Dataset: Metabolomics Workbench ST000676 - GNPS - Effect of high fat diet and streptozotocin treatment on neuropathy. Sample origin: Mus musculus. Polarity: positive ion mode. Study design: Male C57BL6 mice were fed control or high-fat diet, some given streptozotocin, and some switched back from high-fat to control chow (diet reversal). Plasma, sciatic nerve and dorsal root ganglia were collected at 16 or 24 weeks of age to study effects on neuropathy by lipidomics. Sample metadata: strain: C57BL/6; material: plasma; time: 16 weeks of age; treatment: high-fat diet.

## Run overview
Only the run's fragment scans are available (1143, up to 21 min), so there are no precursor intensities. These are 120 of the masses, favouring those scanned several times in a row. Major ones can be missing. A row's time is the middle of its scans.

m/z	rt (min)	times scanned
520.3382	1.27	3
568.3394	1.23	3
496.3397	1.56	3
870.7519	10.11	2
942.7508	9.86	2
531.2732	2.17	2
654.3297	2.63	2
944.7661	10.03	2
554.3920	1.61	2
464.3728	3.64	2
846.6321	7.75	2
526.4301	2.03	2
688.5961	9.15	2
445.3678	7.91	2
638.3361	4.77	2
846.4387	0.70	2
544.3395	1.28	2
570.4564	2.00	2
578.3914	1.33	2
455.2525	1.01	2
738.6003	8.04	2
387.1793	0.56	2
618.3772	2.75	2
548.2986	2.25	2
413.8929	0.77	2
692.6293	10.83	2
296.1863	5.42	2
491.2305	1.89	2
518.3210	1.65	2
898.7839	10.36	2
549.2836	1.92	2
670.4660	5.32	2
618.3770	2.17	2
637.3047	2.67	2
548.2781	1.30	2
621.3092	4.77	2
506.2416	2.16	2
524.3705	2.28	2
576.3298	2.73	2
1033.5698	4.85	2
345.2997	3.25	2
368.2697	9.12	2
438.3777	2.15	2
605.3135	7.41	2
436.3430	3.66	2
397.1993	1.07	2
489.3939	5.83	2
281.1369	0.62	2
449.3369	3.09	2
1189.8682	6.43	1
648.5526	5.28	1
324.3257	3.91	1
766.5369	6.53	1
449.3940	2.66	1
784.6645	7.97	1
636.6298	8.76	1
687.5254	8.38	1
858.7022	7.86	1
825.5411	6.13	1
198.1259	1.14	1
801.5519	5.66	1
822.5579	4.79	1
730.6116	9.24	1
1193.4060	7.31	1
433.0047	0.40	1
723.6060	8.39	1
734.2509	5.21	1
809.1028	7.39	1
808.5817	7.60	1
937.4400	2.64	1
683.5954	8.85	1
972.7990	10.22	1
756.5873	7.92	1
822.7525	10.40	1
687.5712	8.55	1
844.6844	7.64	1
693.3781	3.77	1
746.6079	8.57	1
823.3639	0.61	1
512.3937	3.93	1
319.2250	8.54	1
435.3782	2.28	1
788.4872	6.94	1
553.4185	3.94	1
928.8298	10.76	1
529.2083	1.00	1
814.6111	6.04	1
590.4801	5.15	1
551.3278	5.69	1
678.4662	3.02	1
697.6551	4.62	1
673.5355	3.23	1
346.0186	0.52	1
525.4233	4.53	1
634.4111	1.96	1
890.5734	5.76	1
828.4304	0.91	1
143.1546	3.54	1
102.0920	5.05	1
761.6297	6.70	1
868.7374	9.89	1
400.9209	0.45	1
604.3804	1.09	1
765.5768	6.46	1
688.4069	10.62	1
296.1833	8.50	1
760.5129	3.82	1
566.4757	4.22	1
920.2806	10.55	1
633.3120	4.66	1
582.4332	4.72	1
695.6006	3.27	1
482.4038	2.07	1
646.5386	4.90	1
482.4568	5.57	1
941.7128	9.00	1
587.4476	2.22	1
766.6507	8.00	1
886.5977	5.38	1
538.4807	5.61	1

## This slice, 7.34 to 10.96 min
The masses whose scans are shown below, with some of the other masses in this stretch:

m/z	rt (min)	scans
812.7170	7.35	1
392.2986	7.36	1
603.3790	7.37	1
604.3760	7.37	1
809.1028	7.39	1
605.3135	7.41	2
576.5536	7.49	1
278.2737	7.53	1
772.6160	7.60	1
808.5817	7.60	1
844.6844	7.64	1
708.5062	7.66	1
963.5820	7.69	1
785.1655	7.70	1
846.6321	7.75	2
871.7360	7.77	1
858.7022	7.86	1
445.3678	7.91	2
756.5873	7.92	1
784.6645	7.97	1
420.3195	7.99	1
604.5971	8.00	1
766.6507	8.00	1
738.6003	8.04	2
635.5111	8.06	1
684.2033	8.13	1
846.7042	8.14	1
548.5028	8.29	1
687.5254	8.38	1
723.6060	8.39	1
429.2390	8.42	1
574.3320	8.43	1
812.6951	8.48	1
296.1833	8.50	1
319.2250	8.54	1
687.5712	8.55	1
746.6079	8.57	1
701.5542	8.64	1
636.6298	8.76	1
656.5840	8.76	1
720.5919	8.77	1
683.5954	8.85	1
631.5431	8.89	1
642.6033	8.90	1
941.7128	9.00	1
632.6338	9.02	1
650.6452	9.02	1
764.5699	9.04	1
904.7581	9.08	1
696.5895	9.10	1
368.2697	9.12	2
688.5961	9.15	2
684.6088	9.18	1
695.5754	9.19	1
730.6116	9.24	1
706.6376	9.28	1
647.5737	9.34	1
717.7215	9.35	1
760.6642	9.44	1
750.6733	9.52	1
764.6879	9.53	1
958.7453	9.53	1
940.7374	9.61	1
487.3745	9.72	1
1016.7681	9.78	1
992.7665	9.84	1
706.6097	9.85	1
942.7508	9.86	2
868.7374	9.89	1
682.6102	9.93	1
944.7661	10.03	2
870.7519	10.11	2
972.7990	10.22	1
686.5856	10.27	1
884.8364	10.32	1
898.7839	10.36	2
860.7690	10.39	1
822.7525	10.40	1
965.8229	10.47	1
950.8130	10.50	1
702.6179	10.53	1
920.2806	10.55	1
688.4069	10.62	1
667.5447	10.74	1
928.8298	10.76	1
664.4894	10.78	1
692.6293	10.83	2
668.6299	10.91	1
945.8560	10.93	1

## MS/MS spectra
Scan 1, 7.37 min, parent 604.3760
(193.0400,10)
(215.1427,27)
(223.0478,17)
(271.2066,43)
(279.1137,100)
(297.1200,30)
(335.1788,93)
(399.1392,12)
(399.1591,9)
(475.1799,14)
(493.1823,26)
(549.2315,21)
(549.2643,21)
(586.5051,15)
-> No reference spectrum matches. Ranked ion formulas (unconfirmed): C34H55NO6P+, score 0.14.

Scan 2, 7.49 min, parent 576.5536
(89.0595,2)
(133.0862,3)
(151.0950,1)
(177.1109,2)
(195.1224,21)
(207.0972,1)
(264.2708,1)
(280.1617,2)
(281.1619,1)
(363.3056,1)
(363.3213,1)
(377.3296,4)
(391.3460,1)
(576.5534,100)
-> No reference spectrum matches. No confident formula. Fragments with one fitting formula: 133.0862 C6H13O3+, 89.0595 C4H9O2+.

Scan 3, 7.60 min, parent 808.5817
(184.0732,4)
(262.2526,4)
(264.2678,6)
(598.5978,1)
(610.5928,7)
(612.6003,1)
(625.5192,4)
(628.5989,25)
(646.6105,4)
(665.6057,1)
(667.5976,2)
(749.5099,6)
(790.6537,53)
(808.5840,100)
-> Tentative composition C44H84NNaO8P+.

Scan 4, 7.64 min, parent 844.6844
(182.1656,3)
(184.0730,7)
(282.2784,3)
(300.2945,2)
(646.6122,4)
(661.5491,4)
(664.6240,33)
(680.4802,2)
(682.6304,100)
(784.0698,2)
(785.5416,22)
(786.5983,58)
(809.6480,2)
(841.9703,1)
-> C48H94NO10+; most likely C48H93NO10 as [M+H]+. No structure assigned. Confidence 0.97.
Annotated peaks: 646.6122: C42H80NO3+; 664.6240: C42H82NO4+; 682.6304: C42H84NO5+

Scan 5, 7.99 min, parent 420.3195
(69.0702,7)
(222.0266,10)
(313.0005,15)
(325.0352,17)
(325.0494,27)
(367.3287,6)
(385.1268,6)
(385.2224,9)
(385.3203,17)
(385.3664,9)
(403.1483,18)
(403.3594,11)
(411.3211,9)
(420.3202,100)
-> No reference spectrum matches. No confident formula. Fragments with one fitting formula: 69.0702 C5H9+.

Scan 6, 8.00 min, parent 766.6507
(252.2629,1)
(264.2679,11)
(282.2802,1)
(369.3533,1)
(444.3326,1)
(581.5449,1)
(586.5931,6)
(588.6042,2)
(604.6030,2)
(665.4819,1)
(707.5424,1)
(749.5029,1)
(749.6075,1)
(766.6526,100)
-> C46H88NO7+; most likely C46H89NO8 as [M+H-H2O]+. No structure assigned. Confidence 0.93.
Annotated peaks: 264.2679: C18H34N+; 282.2802: C18H36NO+; 369.3533: C27H45+; 444.3326: C24H46NO6+; 586.5931: C40H76NO+; 588.6042: C40H78NO+; 604.6030: C40H78NO2+; 766.6526: precursor

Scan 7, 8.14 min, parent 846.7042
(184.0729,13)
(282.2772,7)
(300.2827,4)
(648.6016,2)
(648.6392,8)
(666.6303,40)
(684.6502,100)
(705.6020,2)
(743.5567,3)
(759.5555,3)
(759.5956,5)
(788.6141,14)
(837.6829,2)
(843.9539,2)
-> C48H96NO10+; most likely C48H95NO10 as [M+H]+. No structure assigned. Confidence 0.96. Class: Sphingolipids.
Annotated peaks: 282.2772: C18H36NO+; 666.6303: C46H82O2+•; 684.6502: C42H86NO5+; 759.5956: C43H83O10+ (C5H13N lost)

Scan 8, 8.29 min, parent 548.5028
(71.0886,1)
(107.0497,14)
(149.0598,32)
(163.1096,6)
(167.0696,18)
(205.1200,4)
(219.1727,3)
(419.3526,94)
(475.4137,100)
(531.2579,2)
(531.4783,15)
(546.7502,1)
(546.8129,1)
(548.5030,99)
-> Ion formula C35H66NO3+; adduct and structure open. Confidence 1.00.
Annotated peaks: 107.0497: C7H7O+; 149.0598: C9H9O2+; 167.0696: C9H11O3+; 419.3526: C27H47O3+; 475.4137: C31H55O3+ (C4H11N lost); 531.4783: C35H63O3+ (NH3 lost); 548.5030: precursor

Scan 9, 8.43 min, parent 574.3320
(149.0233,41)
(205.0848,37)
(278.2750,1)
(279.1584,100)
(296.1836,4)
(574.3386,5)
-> [2M+NH4]+ of C16H22O4; a weak lead is Dibutyl phthalate, CCCCOC(=O)c1ccccc1C(=O)OCCCC or something close to it. Another ion of the same compound would help confirm this. Confidence 0.58.
Annotated peaks: 149.0233: C8H5O3+; 205.0848: C12H13O3+; 279.1584: C16H23O4+; 296.1836: C16H26NO4+; 574.3386: precursor

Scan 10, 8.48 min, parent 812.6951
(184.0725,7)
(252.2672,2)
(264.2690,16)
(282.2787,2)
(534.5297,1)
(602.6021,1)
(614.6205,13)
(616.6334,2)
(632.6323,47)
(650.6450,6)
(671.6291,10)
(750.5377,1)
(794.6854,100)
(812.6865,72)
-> Level 3: C48H93NO8 | [M+H]+ | HexCer 18:1;O2/24:0 or isomer. Double-bond positions are not determined.
Annotated peaks: 252.2672: C17H34N+; 264.2690: C18H34N+; 282.2787: C18H36NO+; 632.6323: C42H82NO2+; 794.6854: C48H92NO7+ (H2O lost)

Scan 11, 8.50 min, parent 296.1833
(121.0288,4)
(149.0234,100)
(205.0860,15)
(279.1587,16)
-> Appears at about the same time as scan 9, and together they fit one molecule, C16H22O4, as [2M+NH4]+ there and [M+NH4]+ here. [M+NH4]+ of C16H22O4; probably Dibutyl phthalate, CCCCOC(=O)c1ccccc1C(=O)OCCCC or a near isomer. Confidence 0.90.
Annotated peaks: 149.0234: C8H5O3+; 279.1587: C16H23O4+ (NH3 lost)
Structure candidates for C16H22O4 [M+NH4]+, most likely first: Dibutyl phthalate, CCCCOC(=O)c1ccccc1C(=O)OCCCC 0.45; Diisobutyl phthalate, CC(C)COC(=O)c1ccccc1C(=O)OCC(C)C 0.03; other 0.52

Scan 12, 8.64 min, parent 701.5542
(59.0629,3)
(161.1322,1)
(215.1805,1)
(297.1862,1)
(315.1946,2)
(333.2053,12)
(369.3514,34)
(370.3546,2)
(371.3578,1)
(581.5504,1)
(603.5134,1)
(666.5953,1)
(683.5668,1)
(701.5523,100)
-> Ion formula C47H73O4+; adduct and structure open. Confidence 0.91.
Annotated peaks: 315.1946: C20H27O3+; 333.2053: C20H29O4+; 369.3514: C27H45+; 701.5523: precursor

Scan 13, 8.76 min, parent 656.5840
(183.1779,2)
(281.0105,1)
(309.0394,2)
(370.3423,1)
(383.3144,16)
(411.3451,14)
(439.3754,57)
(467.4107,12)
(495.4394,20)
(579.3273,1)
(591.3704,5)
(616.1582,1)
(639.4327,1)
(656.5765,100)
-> Level 3: TG 36:0 | C39H74O6 | [M+NH4]+.
Annotated peaks: 383.3144: C23H43O4+; 411.3451: C25H47O4+; 439.3754: C27H51O4+; 467.4107: C29H55O4+; 495.4394: C31H59O4+; 656.5765: precursor

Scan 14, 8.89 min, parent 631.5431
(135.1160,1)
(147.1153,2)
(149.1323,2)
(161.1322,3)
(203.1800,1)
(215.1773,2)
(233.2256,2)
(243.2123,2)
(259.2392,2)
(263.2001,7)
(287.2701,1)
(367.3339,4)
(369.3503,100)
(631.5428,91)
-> Tentatively the lipid CE 17:4 (C44H70O2, [M+H]+). Confidence 0.93.
Annotated peaks: 263.2001: C17H27O2+; 369.3503: C27H45+; 631.5428: precursor

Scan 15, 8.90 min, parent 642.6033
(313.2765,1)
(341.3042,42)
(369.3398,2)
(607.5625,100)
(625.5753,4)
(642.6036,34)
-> diacylglycerol; DG 18:0_18:0; C39H76O5; [M+NH4]+.
Annotated peaks: 341.3042: C21H41O3+; 607.5625: C39H75O4+ (H2O + NH3 lost); 625.5753: C39H77O5+ (NH3 lost); 642.6036: precursor

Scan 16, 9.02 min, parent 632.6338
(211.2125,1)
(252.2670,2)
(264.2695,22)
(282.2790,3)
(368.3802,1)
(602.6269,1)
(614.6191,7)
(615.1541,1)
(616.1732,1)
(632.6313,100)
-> Ion formula C42H82NO2+; adduct and structure open. Confidence 1.00. Class: Sphingolipids.
Annotated peaks: 252.2670: C17H34N+; 264.2695: C18H34N+; 282.2790: C18H36NO+; 602.6269: C41H80NO+ (CH2O lost); 614.6191: C42H80NO+ (H2O lost); 632.6313: precursor

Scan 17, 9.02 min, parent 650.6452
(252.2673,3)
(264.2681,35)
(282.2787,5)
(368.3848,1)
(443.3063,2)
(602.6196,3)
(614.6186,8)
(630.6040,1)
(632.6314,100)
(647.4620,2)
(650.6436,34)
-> Fragments are those of a ceramide. Mass fits Cer 18:1;O2/24:0, C42H83NO3, as [M+H]+. Double-bond positions are not determined.
Annotated peaks: 264.2681: C18H34N+; 282.2787: C18H36NO+; 632.6314: C42H82NO2+ (H2O lost); 650.6436: precursor

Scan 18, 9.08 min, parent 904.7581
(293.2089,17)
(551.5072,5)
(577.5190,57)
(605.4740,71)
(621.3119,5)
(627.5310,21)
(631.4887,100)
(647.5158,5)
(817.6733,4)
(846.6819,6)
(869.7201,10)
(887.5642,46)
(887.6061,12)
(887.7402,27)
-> Tentative composition C55H102NO8+.
Annotated peaks: 577.5190: C37H69O4+; 605.4740: C37H65O6+; 627.5310: C41H71O4+; 631.4887: C39H67O6+; 846.6819: C51H92NO8+ (C4H10 lost); 869.7201: C55H97O7+ (H2O + NH3 lost)

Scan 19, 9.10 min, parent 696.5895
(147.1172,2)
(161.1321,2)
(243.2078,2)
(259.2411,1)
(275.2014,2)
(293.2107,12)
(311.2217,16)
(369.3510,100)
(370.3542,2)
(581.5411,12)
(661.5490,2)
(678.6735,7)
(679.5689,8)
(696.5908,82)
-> C45H78NO4+; most likely C45H74O4 as [M+NH4]+. No structure assigned. Confidence 0.98.
Annotated peaks: 293.2107: C18H29O3+; 311.2217: C18H31O4+; 369.3510: C27H45+; 679.5689: C45H75O4+ (NH3 lost); 696.5908: precursor

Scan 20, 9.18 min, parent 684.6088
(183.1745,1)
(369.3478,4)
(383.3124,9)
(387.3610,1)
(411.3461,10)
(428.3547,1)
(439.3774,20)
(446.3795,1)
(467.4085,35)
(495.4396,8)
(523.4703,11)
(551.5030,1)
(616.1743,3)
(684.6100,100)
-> Lipid: TG 38:0 (C41H78O6, [M+NH4]+).
Annotated peaks: 411.3461: C25H47O4+; 439.3774: C27H51O4+; 467.4085: C29H55O4+; 495.4396: C31H59O4+; 523.4703: C33H63O4+; 684.6100: precursor

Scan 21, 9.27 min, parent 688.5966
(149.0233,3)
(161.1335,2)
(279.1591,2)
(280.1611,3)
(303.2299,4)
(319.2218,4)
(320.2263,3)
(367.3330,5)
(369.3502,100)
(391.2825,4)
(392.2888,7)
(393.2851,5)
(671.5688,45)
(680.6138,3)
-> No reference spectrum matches. Ranked ion formulas (unconfirmed): C42H78N3O4+, score 0.89. The first would be C42H74N2O4 as [M+NH4]+. Under C42H78N3O4+: fragment formulas: 671.5688 C42H75N2O4+, 392.2888 C22H38N3O3+, 369.3502 C27H45+, 367.3330 C22H43N2O2+. Neutral losses: NH3 to 671.5688.

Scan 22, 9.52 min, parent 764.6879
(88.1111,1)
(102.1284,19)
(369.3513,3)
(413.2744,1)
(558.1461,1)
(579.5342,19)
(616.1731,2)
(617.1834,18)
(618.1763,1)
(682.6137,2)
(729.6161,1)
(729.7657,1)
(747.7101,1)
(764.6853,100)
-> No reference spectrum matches. No confident formula. Fragments with one fitting formula: 102.1284 C6H16N+, 88.1111 C5H14N+.

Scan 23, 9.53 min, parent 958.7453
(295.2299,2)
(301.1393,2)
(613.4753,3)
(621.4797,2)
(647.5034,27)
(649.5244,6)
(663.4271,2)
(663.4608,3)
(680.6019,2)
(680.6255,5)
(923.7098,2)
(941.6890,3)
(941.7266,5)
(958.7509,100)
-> Tentative composition C61H100NO7+. Another ion of the same compound would help confirm this. Confidence 0.71.
Annotated peaks: 647.5034: C43H67O4+; 663.4271: C41H59O7+; 663.4608: C42H63O6+; 680.6255: C50H80+•; 923.7098: C61H95O6+ (H2O + NH3 lost); 941.7266: C61H97O7+ (NH3 lost); 958.7509: precursor

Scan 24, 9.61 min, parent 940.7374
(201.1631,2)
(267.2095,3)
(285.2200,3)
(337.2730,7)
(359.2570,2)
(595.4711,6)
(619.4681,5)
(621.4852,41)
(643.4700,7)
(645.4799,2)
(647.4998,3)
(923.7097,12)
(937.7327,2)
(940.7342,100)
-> triacylglycerol; TG 58:12; C61H94O6; [M+NH4]+.
Annotated peaks: 201.1631: C15H21+; 267.2095: C20H27+; 285.2200: C20H29O+; 337.2730: C21H37O3+; 595.4711: C39H63O4+; 619.4681: C41H63O4+; 621.4852: C41H65O4+; 643.4700: C43H63O4+; 647.4998: C43H67O4+; 923.7097: C61H95O6+ (NH3 lost); 940.7342: precursor

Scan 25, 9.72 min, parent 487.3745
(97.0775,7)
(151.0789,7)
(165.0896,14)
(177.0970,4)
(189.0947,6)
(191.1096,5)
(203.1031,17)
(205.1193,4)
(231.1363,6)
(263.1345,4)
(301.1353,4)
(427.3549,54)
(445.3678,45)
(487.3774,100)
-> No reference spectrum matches. No confident formula. Neutral losses: C2H4O2 to 427.3549.

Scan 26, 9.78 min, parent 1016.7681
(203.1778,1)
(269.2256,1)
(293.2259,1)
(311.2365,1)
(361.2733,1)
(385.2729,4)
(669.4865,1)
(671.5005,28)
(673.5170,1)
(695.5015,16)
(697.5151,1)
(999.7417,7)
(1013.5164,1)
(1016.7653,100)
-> C67H102NO6+; most likely C67H98O6 as [M+NH4]+. No structure assigned. Confidence 0.99.
Annotated peaks: 269.2256: C20H29+; 311.2365: C22H31O+; 385.2729: C25H37O3+; 671.5005: C45H67O4+; 695.5015: C47H67O4+; 999.7417: C67H99O6+ (NH3 lost); 1016.7653: precursor

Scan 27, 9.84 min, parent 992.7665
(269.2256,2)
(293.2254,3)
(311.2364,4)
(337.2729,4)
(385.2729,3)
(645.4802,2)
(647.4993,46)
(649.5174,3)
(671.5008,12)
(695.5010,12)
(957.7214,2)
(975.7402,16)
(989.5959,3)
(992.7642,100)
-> triacylglycerol; TG 62:14; C65H98O6; [M+NH4]+. Sum composition; the individual chains are not resolved.
Annotated peaks: 293.2254: C22H29+; 311.2364: C22H31O+; 337.2729: C21H37O3+; 385.2729: C25H37O3+; 647.4993: C43H67O4+; 649.5174: C43H69O4+; 671.5008: C45H67O4+; 695.5010: C47H67O4+; 975.7402: C65H99O6+ (NH3 lost); 992.7642: precursor

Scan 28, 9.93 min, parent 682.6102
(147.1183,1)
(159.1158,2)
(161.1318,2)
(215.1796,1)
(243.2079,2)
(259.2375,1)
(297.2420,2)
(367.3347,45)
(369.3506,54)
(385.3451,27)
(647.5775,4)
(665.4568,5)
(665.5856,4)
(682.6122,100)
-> [M+NH4]+ of CE 18:2;O, C45H76O3. Confidence 0.93.
Annotated peaks: 297.2420: C18H33O3+; 367.3347: C27H43+; 369.3506: C27H45+; 385.3451: C27H45O+; 647.5775: C45H75O2+ (H2O + NH3 lost); 665.5856: C45H77O3+ (NH3 lost); 682.6122: precursor

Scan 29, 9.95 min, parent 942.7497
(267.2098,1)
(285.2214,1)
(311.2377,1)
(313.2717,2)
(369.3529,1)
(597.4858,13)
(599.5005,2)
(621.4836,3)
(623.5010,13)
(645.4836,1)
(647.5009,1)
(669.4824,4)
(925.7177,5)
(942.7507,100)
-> Ion formula C61H100NO6+; adduct and structure open. Confidence 0.99.
Annotated peaks: 267.2098: C20H27+; 285.2214: C20H29O+; 311.2377: C22H31O+; 313.2717: C19H37O3+; 369.3529: C27H45+; 597.4858: C39H65O4+; 599.5005: C39H67O4+; 621.4836: C41H65O4+; 623.5010: C41H67O4+; 645.4836: C43H65O4+; 647.5009: C43H67O4+; 942.7507: precursor

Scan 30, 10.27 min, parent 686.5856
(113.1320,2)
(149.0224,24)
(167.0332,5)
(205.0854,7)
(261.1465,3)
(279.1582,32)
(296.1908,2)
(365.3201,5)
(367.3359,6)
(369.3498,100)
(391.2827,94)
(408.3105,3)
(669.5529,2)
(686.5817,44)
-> Level 3: CE 20:6 | C47H72O2 | [M+NH4]+. The chain is known only by its carbons and double bonds.
Annotated peaks: 365.3201: C27H41+; 367.3359: C27H43+; 369.3498: C27H45+; 686.5817: precursor

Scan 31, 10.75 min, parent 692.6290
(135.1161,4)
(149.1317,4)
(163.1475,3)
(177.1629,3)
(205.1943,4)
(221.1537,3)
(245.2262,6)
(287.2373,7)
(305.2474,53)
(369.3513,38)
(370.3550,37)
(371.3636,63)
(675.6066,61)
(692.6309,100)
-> [M+NH4]+ of CE 20:3, C47H78O2 (rule-based lipid annotation). Double-bond position and branching are not determined.
Annotated peaks: 135.1161: C10H15+; 149.1317: C11H17+; 163.1475: C12H19+; 177.1629: C13H21+; 205.1943: C15H25+; 221.1537: C14H21O2+; 245.2262: C18H29+; 287.2373: C20H31O+; 305.2474: C20H33O2+; 369.3513: C27H45+; 675.6066: C47H79O2+ (NH3 lost); 692.6309: precursor

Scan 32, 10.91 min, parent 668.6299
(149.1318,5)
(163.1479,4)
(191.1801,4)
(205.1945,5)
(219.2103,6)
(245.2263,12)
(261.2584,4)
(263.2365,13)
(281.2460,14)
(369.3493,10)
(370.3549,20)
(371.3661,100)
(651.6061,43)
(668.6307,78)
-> C45H82NO2+; most likely C45H78O2 as [M+NH4]+. No structure assigned. Confidence 0.95.
Annotated peaks: 149.1318: C11H17+; 205.1945: C15H25+; 219.2103: C16H27+; 245.2263: C18H29+; 261.2584: C19H33+; 263.2365: C18H31O+; 281.2460: C18H33O2+; 369.3493: C27H45+; 371.3661: C27H47+; 651.6061: C45H79O2+ (NH3 lost); 668.6307: precursor
Structure candidates for C45H78O2 [M+NH4]+, most likely first: CCCCCC=CCC=CCCCCCCCC(=O)OC1CCC2(C)C(CCC3C2CCC2(C)C(C(C)CCCC(C)C)CCC32)C1 0.43; CCCCCC=CCC=CCCCCCCCC(=O)OCC(C)CCCC(C)C1CCC2C3CCC4CCCCC4(C)C3CCC12C 0.11; CCCCCC=CCC=CCCCCCCCC(=O)OC1CCCC2CCC3C4CCC(C(C)CCCC(C)C)C4(C)CCC3C21C 0.03; CCC=CCCC=CCCCCCCCCCC(=O)OC1CCC2C(CCC3C2CCC2C(C(C)CCC(CC)C(C)C)CCC23)C1 0.03; other 0.40

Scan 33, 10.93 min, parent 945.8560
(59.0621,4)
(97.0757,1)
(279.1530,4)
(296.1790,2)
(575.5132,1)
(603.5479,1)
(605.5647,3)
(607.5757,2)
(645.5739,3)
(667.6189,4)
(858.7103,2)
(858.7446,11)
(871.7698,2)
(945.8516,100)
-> Ion formula C59H113N2O6+; adduct and structure open. Another ion of the same compound would help confirm this. Confidence 0.95.
Annotated peaks: 97.0757: C5H9N2+; 279.1530: C11H23N2O6+; 575.5132: C36H67N2O3+; 603.5479: C38H71N2O3+; 605.5647: C38H73N2O3+; 607.5757: C38H75N2O3+; 645.5739: C37H77N2O6+; 667.6189: C42H83O5+; 871.7698: C56H103O6+ (C3H10N2 lost); 945.8516: precursor

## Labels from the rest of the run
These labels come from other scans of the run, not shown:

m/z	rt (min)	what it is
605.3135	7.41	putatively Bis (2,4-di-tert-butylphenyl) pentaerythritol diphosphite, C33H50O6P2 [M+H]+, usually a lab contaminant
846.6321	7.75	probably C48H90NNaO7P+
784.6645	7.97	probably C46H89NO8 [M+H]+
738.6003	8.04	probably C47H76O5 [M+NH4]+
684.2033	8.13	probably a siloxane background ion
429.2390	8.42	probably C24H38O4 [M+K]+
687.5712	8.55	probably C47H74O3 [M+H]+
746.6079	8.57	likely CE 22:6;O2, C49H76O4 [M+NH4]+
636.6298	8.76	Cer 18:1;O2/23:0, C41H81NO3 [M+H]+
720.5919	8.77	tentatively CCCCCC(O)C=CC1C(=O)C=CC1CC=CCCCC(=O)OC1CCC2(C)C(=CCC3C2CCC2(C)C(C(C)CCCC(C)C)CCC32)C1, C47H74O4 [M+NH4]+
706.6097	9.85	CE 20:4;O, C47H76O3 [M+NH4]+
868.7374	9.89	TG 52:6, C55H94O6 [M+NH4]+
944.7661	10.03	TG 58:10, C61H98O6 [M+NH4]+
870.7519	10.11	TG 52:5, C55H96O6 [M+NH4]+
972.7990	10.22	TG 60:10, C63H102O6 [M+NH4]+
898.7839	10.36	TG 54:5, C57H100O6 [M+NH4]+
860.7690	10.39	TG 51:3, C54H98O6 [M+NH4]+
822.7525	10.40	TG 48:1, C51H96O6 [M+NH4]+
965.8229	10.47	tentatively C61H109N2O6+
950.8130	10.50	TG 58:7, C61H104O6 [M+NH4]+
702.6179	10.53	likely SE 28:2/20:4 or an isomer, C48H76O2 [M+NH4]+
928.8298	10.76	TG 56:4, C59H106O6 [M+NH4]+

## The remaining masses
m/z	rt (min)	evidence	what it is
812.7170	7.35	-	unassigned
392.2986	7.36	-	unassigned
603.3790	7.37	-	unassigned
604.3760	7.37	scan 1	unassigned
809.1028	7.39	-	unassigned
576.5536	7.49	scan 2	unassigned
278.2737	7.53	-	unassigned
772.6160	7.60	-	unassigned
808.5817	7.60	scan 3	tentatively C44H84NNaO8P+
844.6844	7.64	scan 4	probably C48H93NO10 [M+H]+
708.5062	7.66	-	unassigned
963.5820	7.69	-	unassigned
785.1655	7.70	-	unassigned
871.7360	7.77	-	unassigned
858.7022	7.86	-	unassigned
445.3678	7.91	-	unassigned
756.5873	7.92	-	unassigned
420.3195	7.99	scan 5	unassigned
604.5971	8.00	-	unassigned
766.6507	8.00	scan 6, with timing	probably [M+H-H2O]+ of the molecule that gives 784.6645 (C46H89NO8)
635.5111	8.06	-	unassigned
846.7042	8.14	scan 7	probably C48H95NO10 [M+H]+
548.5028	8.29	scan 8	C35H66NO3+
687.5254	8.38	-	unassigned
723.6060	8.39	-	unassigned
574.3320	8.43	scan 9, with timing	probably [2M+NH4]+ of the molecule that gives 296.1833 (likely Dibutyl phthalate or an isomer), usually a lab contaminant
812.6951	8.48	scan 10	tentatively HexCer 18:1;O2/24:0 or an isomer, C48H93NO8 [M+H]+
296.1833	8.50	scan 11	likely Dibutyl phthalate or an isomer, C16H22O4 [M+NH4]+, usually a lab contaminant
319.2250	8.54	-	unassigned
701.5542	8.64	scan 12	C47H73O4+
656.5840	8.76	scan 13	TG 36:0, C39H74O6 [M+NH4]+
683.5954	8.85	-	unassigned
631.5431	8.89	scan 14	tentatively CE 17:4, C44H70O2 [M+H]+
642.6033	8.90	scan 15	DG 18:0_18:0, C39H76O5 [M+NH4]+
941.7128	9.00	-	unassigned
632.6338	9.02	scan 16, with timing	probably [M+H-H2O]+ of the molecule that gives 650.6452 (Cer 18:1;O2/24:0)
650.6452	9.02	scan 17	Cer 18:1;O2/24:0, C42H83NO3 [M+H]+
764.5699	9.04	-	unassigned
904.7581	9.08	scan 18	tentatively C55H102NO8+
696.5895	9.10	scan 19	probably C45H74O4 [M+NH4]+
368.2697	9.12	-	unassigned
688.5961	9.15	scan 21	unassigned
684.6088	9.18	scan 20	TG 38:0, C41H78O6 [M+NH4]+
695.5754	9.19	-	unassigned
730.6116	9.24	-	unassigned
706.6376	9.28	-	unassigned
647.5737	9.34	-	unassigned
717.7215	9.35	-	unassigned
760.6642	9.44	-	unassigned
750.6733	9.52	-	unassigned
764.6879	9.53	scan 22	unassigned
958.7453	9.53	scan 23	tentatively C61H100NO7+
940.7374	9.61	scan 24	TG 58:12, C61H94O6 [M+NH4]+
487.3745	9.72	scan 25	unassigned
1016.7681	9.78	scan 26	probably C67H98O6 [M+NH4]+
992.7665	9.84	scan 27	TG 62:14, C65H98O6 [M+NH4]+
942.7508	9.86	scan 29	C61H100NO6+
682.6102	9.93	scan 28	CE 18:2;O, C45H76O3 [M+NH4]+
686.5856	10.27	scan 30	CE 20:6, C47H72O2 [M+NH4]+
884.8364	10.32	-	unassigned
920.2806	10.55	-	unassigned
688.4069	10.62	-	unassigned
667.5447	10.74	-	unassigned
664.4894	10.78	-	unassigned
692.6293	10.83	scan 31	CE 20:3, C47H78O2 [M+NH4]+
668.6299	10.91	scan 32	probably C45H78O2 [M+NH4]+
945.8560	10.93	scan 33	probably C59H113N2O6+

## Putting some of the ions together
- At 7.97 min, 2 masses probably come from one molecule, C46H89NO8: 784.6645 [M+H]+ and 766.6507 [M+H-H2O]+.
- At 8.50 min, 2 masses probably come from one molecule, likely Dibutyl phthalate or an isomer (C16H22O4), usually a lab contaminant: 296.1833 [M+NH4]+ and 574.3320 [2M+NH4]+.
- At 9.02 min, 2 masses probably come from one molecule, Cer 18:1;O2/24:0 (C42H83NO3): 650.6452 [M+H]+ and 632.6338 [M+H-H2O]+.